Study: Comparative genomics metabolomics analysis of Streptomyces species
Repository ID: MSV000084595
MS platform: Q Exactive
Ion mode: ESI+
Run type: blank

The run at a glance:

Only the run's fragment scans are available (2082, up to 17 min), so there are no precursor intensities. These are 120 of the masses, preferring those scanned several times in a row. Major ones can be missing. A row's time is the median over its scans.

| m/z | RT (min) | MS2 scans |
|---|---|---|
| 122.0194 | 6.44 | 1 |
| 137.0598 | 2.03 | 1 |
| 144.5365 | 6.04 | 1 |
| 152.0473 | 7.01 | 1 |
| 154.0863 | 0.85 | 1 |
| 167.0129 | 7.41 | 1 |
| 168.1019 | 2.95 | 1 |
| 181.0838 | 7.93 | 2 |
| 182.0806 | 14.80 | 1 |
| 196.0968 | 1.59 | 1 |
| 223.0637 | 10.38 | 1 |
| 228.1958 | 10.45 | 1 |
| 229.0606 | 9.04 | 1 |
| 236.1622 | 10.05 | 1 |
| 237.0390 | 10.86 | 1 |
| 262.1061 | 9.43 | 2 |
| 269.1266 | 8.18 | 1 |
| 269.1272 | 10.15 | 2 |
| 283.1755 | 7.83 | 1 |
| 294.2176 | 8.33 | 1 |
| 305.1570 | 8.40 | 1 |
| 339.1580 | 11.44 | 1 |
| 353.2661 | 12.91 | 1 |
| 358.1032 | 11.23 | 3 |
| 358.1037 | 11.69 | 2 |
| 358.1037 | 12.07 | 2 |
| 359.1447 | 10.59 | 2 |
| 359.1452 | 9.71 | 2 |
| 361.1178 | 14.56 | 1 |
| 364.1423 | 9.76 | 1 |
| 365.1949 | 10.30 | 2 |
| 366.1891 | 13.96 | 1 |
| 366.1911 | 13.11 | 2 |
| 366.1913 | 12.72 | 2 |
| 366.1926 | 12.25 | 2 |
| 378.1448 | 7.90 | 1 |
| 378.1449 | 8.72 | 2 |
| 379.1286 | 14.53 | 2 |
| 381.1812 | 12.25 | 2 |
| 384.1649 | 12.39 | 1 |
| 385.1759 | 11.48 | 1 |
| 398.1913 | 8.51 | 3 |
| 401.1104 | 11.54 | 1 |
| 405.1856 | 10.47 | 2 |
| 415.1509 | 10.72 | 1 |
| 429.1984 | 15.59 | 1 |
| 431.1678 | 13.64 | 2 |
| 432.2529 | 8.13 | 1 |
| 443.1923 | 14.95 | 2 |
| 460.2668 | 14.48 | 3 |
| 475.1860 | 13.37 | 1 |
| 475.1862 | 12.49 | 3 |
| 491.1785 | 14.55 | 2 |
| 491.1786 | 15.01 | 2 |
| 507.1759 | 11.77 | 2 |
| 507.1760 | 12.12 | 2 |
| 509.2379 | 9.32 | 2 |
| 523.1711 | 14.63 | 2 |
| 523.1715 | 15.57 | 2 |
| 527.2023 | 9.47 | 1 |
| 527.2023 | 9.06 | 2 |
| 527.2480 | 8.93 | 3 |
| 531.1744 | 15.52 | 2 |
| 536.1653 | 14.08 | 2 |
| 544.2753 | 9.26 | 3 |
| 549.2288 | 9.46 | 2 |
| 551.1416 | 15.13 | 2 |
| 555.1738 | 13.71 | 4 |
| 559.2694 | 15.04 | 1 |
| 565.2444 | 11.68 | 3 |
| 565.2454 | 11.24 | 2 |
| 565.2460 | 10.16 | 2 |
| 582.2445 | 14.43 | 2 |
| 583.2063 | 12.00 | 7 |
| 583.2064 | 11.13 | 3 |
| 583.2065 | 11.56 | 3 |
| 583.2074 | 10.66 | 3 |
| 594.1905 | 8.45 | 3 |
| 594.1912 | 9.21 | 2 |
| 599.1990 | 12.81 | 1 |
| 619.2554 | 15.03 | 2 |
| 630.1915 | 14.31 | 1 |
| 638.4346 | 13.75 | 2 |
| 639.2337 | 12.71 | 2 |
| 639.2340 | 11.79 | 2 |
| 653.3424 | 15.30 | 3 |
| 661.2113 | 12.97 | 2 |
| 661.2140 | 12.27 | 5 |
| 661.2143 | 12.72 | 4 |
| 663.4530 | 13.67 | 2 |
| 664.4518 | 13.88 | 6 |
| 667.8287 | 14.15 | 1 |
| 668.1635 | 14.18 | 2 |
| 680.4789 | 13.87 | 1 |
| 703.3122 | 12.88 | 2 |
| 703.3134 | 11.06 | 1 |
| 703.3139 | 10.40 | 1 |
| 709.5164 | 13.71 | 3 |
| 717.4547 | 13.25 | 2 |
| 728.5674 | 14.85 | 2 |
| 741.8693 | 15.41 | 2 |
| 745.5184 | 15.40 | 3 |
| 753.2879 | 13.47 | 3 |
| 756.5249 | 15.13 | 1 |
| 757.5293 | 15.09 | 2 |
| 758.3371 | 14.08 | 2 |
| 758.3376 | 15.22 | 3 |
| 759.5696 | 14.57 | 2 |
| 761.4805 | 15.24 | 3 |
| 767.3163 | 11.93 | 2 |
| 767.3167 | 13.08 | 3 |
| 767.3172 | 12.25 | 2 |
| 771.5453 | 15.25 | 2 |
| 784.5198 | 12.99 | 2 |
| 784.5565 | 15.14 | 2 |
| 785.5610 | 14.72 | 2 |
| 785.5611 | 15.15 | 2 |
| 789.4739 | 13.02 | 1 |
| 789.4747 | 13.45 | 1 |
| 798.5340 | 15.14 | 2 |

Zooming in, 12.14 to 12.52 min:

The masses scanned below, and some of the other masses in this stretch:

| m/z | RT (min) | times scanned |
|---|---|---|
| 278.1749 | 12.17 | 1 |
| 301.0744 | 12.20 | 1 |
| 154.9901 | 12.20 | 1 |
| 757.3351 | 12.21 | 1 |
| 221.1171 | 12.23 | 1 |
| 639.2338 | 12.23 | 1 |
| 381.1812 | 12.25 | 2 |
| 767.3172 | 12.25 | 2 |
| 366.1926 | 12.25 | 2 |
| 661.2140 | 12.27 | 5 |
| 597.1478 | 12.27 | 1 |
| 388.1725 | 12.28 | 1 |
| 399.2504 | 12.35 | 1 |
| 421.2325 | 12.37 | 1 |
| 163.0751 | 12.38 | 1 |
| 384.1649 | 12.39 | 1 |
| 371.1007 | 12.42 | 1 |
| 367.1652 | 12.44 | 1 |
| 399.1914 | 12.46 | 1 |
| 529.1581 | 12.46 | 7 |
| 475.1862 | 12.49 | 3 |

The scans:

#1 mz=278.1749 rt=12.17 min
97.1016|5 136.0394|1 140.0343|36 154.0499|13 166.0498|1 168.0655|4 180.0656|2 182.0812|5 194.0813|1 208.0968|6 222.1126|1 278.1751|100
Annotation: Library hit: 2-hydroxy-6,6a,8,10-tetramethyl-6,7,8,9,10,10a-hexahydroisochromeno[4,3-c]pyridin-1-one; C16H23NO3; [M+H]+; CC1CC(C)C2c3c(ccn(O)c3=O)OC(C)C2(C)C1.
Annotated peaks: 278.1751 = C16H24NO3+ precursor; 222.1126 = C12H16NO3+ (C4H8 lost); 208.0968 = C11H14NO3+ (C5H10 lost); 194.0813 = C10H12NO3+ (C6H12 lost); 182.0812 = C9H12NO3+ (C7H12 lost); 180.0656 = C9H10NO3+ (C7H14 lost); 168.0655 = C8H10NO3+; 166.0498 = C8H8NO3+; 154.0499 = C7H8NO3+; 140.0343 = C6H6NO3+; 136.0394 = C7H6NO2+

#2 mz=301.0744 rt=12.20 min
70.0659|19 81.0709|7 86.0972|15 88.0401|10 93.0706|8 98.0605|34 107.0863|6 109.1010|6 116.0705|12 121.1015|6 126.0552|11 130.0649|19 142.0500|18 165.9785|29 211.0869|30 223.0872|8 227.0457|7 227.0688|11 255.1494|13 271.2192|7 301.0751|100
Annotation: By mass alone: 130.0649 C9H8N+, 121.1015 C9H13+, 109.1010 C8H13+, 107.0863 C8H11+, 98.0605 C5H8NO+, 93.0706 C7H9+, 88.0401 C3H6NO2+, 86.0972 C5H12N+, 70.0659 C4H8N+. Possible markers: 130.0649 (indole methylene), 86.0972 (leucine or isoleucine immonium), 70.0659 (proline immonium).

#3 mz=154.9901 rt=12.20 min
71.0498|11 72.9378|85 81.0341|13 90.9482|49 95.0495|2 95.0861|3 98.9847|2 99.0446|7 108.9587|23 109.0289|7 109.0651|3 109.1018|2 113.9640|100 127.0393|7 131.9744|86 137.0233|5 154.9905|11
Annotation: Reads as inorganic or metal-containing ion.

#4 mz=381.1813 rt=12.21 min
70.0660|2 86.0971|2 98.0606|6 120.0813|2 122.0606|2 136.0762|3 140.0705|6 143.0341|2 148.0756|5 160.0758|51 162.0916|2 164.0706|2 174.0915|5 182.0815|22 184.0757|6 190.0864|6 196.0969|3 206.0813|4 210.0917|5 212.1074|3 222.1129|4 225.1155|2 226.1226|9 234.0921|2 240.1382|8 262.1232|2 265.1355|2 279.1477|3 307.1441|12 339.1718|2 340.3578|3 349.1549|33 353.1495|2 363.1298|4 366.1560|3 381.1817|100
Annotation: Best ion formula, uncertain: C22H25N2O4+. This scan alone may not settle the call.
Annotated peaks: 381.1817 = C22H25N2O4+ precursor; 353.1495 = C20H21N2O4+ (C2H4 lost); 349.1549 = C21H21N2O3+ (CH4O lost); 339.1718 = C20H23N2O3+ (C2H2O lost); 307.1441 = C19H19N2O2+ (C3H6O2 lost); 240.1382 = C16H18NO+; 226.1226 = C15H16NO+; 222.1129 = C12H16NO3+; 212.1074 = C14H14NO+; 210.0917 = C14H12NO+; 206.0813 = C11H12NO3+; 196.0969 = C10H14NO3+; 190.0864 = C11H12NO2+; 184.0757 = C12H10NO+; 182.0815 = C9H12NO3+; 174.0915 = C11H12NO+; 160.0758 = C10H10NO+; 148.0756 = C9H10NO+; 140.0705 = C7H10NO2+; 136.0762 = C8H10NO+; 122.0606 = C7H8NO+; 120.0813 = C8H10N+; 98.0606 = C5H8NO+; 86.0971 = C5H12N+; 70.0660 = C4H8N+

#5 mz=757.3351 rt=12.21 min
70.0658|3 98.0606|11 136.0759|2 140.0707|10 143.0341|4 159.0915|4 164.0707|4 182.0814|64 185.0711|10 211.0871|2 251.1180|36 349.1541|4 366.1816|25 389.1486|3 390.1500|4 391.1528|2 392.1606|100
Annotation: Formula candidates: C30H53N4O18+ 0.21. By mass alone: 140.0707 C7H10NO2+, 98.0606 C5H8NO+.

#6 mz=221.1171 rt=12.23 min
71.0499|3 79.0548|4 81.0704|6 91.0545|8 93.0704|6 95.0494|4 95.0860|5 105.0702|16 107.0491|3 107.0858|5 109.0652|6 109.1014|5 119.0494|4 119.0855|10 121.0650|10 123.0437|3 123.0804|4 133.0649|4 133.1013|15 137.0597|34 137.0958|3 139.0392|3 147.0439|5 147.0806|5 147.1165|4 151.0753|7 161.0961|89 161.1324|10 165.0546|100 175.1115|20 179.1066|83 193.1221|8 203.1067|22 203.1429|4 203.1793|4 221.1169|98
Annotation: Likely formula C13H16O3 ([M+H]+, ion C13H17O3+).
Annotated peaks: 221.1169 = C13H17O3+ precursor; 203.1067 = C13H15O2+ (H2O lost); 193.1221 = C12H17O2+ (CO lost); 179.1066 = C11H15O2+ (C2H2O lost); 175.1115 = C12H15O+ (CH2O2 lost); 165.0546 = C9H9O3+ (C4H8 lost); 161.0961 = C11H13O+ (C2H4O2 lost); 151.0753 = C9H11O2+ (C4H6O lost); 147.1165 = C11H15+ (C2H2O3 lost); 147.0806 = C10H11O+ (C3H6O2 lost); 147.0439 = C9H7O2+ (C4H10O lost); 137.0597 = C8H9O2+ (C5H8O lost); 133.1013 = C10H13+ (C3H4O3 lost); 133.0649 = C9H9O+ (C4H8O2 lost); 123.0804 = C8H11O+ (C5H6O2 lost); 121.0650 = C8H9O+; 119.0855 = C9H11+; 109.1014 = C8H13+; 109.0652 = C7H9O+; 107.0858 = C8H11+; 105.0702 = C8H9+; 95.0860 = C7H11+; 93.0704 = C7H9+; 91.0545 = C7H7+; 81.0704 = C6H9+
Structure candidates for C13H16O3 [M+H]+, most likely first: CC(=O)C=CC12OC1(C)C=CC(=O)C2(C)C, p=29%; 7-tert-butyl-1-oxaspiro[4.5]deca-6,9-diene-2,8-dione, CC(C)(C)C1=CC2(C=CC1=O)CCC(=O)O2, p=5%; other, p=66%

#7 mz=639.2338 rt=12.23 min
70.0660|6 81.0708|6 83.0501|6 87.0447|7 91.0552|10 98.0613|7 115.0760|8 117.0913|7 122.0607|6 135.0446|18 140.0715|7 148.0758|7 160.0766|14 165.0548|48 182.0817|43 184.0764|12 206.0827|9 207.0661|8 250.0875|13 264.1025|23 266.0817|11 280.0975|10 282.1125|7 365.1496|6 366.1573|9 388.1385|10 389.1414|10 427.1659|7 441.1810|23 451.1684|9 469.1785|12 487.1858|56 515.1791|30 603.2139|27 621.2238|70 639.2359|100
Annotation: Formula candidates: C34H37F2N2O6S+ 0.40. Precursor loses H2O to 621.2238, 2 H2O to 603.2139. By mass alone: 140.0715 C7H10NO2+, 122.0607 C7H8NO+, 117.0913 C6H13O2+, 115.0760 C6H11O2+, 87.0447 C4H7O2+.

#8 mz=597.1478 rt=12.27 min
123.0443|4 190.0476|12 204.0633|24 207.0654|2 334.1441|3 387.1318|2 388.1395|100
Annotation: Formula candidates: C26H30ClN2O12+ 0.12.

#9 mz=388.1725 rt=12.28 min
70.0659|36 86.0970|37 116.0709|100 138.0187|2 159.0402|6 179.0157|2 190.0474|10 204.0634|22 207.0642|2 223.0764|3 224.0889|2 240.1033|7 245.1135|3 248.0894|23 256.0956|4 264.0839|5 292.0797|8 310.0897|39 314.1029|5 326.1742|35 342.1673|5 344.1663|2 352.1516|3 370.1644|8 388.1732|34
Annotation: Best ion formula, uncertain: C19H27NNaO6+.
Annotated peaks: 388.1732 = C19H27NNaO6+ precursor; 370.1644 = C19H25NNaO5+ (H2O lost); 342.1673 = C18H25NNaO4+ (CH2O2 lost); 326.1742 = C18H25NNaO3+ (CH2O3 lost); 292.0797 = C12H15NNaO6+ (C7H12 lost); 256.0956 = C13H15NNaO3+; 248.0894 = C11H15NNaO4+; 204.0634 = C9H11NNaO3+; 190.0474 = C8H9NNaO3+; 116.0709 = C5H10NO2+; 86.0970 = C5H12N+; 70.0659 = C4H8N+
Structure candidates for C19H27NO6 [M+Na]+, most likely first: Harzianic acid, CCCC=CC=CC(O)=C1C(=O)C(CC(O)(C(=O)O)C(C)C)N(C)C1=O, p=13%; CCCC=CC=CC(O)=C1C(=O)NC(CC(O)(C(=O)O)C(C)CC)C1=O (in silico), p=4%; other, p=83%

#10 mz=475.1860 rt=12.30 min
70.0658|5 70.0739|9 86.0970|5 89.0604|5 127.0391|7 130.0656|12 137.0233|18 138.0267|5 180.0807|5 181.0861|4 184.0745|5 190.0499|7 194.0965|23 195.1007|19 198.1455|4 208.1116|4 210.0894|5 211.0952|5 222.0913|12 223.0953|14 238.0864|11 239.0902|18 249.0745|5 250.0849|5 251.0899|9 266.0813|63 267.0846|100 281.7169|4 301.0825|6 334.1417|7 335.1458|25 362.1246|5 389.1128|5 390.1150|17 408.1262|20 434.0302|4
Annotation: By mass alone: 130.0656 C9H8N+, 127.0391 C6H7O3+, 86.0970 C5H12N+.

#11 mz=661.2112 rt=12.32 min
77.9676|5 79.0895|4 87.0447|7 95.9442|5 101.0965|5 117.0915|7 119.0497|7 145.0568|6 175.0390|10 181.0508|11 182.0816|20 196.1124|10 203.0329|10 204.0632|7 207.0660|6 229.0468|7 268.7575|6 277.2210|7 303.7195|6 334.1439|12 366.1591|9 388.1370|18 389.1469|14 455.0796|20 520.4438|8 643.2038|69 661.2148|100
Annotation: C32H28F3N8O5+ fits the precursor's mass; [M+H]+ of C32H27F3N8O5. Structure not assigned.
Annotated peaks: 661.2148 = C32H28F3N8O5+ precursor; 643.2038 = C32H26F3N8O4+ (H2O lost); 182.0816 = C9H12NO3+; 175.0390 = C10H7O3+; 145.0568 = C6H7F2N2+; 117.0915 = C6H13O2+; 101.0965 = C6H13O+; 87.0447 = C4H7O2+

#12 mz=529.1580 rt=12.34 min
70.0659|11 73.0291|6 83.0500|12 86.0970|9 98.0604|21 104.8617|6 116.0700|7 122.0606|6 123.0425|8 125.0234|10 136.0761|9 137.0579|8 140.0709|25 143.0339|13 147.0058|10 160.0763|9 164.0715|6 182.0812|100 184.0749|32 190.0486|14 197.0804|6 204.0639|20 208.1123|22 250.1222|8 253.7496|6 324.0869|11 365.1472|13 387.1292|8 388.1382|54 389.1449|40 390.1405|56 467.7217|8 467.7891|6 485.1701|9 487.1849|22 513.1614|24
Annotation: By mass alone: 140.0709 C7H10NO2+, 136.0761 C8H10NO+, 125.0234 C6H5O3+, 122.0606 C7H8NO+, 98.0604 C5H8NO+, 86.0970 C5H12N+, 83.0500 C5H7O+, 73.0291 C3H5O2+, 70.0659 C4H8N+.

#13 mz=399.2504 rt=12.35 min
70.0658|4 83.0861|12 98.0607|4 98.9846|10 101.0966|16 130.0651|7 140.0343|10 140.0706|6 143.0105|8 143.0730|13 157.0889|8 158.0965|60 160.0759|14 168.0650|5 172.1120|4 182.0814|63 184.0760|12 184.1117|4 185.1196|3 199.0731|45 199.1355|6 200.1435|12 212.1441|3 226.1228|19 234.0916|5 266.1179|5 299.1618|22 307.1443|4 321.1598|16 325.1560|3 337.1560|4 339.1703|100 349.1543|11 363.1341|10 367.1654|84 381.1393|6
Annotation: Best ion formula, uncertain: C18H40O7P+. Some main peaks are unassigned, so the spectrum may be mixed.

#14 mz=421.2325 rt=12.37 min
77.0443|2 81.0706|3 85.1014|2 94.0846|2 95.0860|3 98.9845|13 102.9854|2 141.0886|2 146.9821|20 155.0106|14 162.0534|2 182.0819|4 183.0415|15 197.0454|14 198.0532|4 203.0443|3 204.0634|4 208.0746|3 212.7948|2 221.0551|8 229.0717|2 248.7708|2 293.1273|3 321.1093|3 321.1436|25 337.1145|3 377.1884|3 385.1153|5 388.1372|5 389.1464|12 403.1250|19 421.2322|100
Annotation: [M+Na]+ of C18H39O7P; best candidate, uncertain: Tri(butoxyethyl)phosphate, CCCCOCCOP(=O)(OCCOCCCC)OCCOCCCC.
Annotated peaks: 421.2322 = C18H39NaO7P+ precursor; 321.1436 = C12H27NaO6P+; 321.1093 = C11H23NaO7P+; 221.0551 = C6H15NaO5P+; 203.0443 = C6H13NaO4P+; 146.9821 = C2H5NaO4P+; 141.0886 = C6H14NaO2+; 95.0860 = C7H11+; 85.1014 = C6H13+; 81.0706 = C6H9+
Structure candidates for C18H39O7P [M+Na]+, most likely first: Tri(butoxyethyl)phosphate, CCCCOCCOP(=O)(OCCOCCCC)OCCOCCCC, p=67%; other, p=33%

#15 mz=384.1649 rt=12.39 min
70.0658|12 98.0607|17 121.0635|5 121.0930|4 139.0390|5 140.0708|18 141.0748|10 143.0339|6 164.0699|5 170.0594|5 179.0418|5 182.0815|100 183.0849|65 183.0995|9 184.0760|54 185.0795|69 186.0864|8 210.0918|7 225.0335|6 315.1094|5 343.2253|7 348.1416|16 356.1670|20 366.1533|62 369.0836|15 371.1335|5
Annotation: By mass alone: 140.0708 C7H10NO2+, 98.0607 C5H8NO+, 70.0658 C4H8N+.

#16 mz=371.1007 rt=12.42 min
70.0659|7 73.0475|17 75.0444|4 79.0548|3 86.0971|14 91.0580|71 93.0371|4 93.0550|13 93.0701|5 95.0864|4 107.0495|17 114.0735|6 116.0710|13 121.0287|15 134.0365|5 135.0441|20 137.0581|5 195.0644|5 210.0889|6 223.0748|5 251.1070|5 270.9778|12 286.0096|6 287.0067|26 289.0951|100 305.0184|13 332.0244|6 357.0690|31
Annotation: Best ion formula, uncertain: C20H16N2NaO4+.

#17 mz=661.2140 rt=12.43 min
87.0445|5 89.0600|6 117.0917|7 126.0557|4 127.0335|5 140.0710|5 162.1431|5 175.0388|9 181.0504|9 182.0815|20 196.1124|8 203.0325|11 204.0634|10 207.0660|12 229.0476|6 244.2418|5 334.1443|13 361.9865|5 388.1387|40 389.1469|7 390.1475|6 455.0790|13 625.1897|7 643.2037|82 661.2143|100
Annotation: C30H37ClF3N2O9+ fits the precursor's mass; [M+H]+ of C30H36ClF3N2O9. Structure not assigned.
Annotated peaks: 661.2143 = C30H37ClF3N2O9+ precursor; 643.2037 = C30H35ClF3N2O8+ (H2O lost); 196.1124 = C14H14N+; 182.0815 = C9H12NO3+; 175.0388 = C10H7O3+; 140.0710 = C7H10NO2+; 117.0917 = C6H13O2+; 89.0600 = C4H9O2+; 87.0445 = C4H7O2+

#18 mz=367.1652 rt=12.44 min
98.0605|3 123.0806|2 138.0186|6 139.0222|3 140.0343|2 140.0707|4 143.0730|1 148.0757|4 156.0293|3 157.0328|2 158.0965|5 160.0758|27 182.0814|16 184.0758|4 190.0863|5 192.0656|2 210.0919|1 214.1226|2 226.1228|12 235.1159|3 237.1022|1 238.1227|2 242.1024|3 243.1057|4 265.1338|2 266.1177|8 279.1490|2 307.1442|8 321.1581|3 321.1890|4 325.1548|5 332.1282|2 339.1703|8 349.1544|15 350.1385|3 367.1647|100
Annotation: The ion is C21H23N2O4+.
Annotated peaks: 367.1647 = C21H23N2O4+ precursor; 350.1385 = C21H20NO4+ (NH3 lost); 349.1544 = C21H21N2O3+ (H2O lost); 339.1703 = C20H23N2O3+ (CO lost); 332.1282 = C21H18NO3+ (H2O + NH3 lost); 325.1548 = C19H21N2O3+ (C2H2O lost); 307.1442 = C19H19N2O2+ (C2H4O2 lost); 279.1490 = C18H19N2O+ (C3H4O3 lost); 266.1177 = C17H16NO2+; 265.1338 = C17H17N2O+; 243.1057 = C18H13N+•; 238.1227 = C16H16NO+; 237.1022 = C15H13N2O+; 226.1228 = C15H16NO+; 214.1226 = C14H16NO+; 210.0919 = C14H12NO+; 192.0656 = C10H10NO3+; 190.0863 = C11H12NO2+; 184.0758 = C12H10NO+; 182.0814 = C9H12NO3+; 160.0758 = C10H10NO+; 158.0965 = C11H12N+; 156.0293 = C6H6NO4+; 148.0757 = C9H10NO+; 140.0707 = C7H10NO2+; 140.0343 = C6H6NO3+; 138.0186 = C6H4NO3+; 123.0806 = C8H11O+; 98.0605 = C5H8NO+

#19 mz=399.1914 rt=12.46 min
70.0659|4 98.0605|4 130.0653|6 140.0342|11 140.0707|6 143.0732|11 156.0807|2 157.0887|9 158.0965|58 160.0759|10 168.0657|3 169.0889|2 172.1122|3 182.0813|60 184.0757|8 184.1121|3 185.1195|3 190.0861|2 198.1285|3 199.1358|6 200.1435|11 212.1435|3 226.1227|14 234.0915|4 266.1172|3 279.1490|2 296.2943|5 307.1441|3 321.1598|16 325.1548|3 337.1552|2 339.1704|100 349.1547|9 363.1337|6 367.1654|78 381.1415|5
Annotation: Formula candidates: C22H27N2O5+ 0.83. Top candidate: [M+H]+ of C22H26N2O5. Under C22H27N2O5+: peaks explained: 367.1654 C21H23N2O4+, 349.1547 C21H21N2O3+, 339.1704 C20H23N2O3+, 321.1598 C20H21N2O2+, 234.0915 C16H12NO+, 226.1227 C15H16NO+, 200.1435 C14H18N+, 184.0757 C12H10NO+, 182.0813 C9H12NO3+, 160.0759 C10H10NO+, 158.0965 C11H12N+, 140.0707 C7H10NO2+, 140.0342 C6H6NO3+, 130.0653 C9H8N+. Precursor loses CH4O to 367.1654, C2H4O2 to 339.1704.

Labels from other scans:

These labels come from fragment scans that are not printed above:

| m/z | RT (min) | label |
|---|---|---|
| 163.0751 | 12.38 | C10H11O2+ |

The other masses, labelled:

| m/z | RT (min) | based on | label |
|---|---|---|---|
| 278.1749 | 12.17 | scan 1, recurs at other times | putatively 2-hydroxy-6,6a,8,10-tetramethyl-6,7,8,9,10,10a-hexahydroisochromeno[4,3-c]pyridin-1-one, C16H23NO3 [M+H]+ (perhaps background, or a peak's tail) |
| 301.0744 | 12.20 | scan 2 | not assigned |
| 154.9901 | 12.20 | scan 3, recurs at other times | probably an inorganic or metal-containing ion (perhaps background, or a peak's tail) |
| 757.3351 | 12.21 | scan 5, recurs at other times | not assigned (perhaps background, or a peak's tail) |
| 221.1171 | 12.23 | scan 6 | probably C13H16O3 [M+H]+ |
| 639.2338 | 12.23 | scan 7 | not assigned |
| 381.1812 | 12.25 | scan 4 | tentatively C22H25N2O4+ |
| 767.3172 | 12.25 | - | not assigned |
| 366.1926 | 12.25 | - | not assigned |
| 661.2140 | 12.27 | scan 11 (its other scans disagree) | probably C32H27F3N8O5 [M+H]+ |
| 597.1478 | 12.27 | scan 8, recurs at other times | not assigned (perhaps background, or a peak's tail) |
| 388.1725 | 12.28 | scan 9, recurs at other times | tentatively C19H27NNaO6+ (perhaps background, or a peak's tail) |
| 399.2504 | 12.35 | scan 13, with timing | probably [M+H]+ of the molecule that gives 421.2325 (tentatively Tri(butoxyethyl)phosphate), usually a lab contaminant |
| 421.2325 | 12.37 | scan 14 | tentatively Tri(butoxyethyl)phosphate, C18H39O7P [M+Na]+, usually a lab contaminant |
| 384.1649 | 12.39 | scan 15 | not assigned |
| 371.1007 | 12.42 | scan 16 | tentatively C20H16N2NaO4+ |
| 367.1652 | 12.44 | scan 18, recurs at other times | C21H23N2O4+ (perhaps background, or a peak's tail) |
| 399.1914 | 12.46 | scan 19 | not assigned |
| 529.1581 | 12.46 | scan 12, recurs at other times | not assigned (perhaps background, or a peak's tail) |
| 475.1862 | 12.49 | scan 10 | not assigned |

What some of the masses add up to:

- At 12.37 min, 2 masses probably come from one molecule, tentatively Tri(butoxyethyl)phosphate (C18H39O7P), usually a lab contaminant: 421.2325 [M+Na]+ and 399.2504 [M+H]+.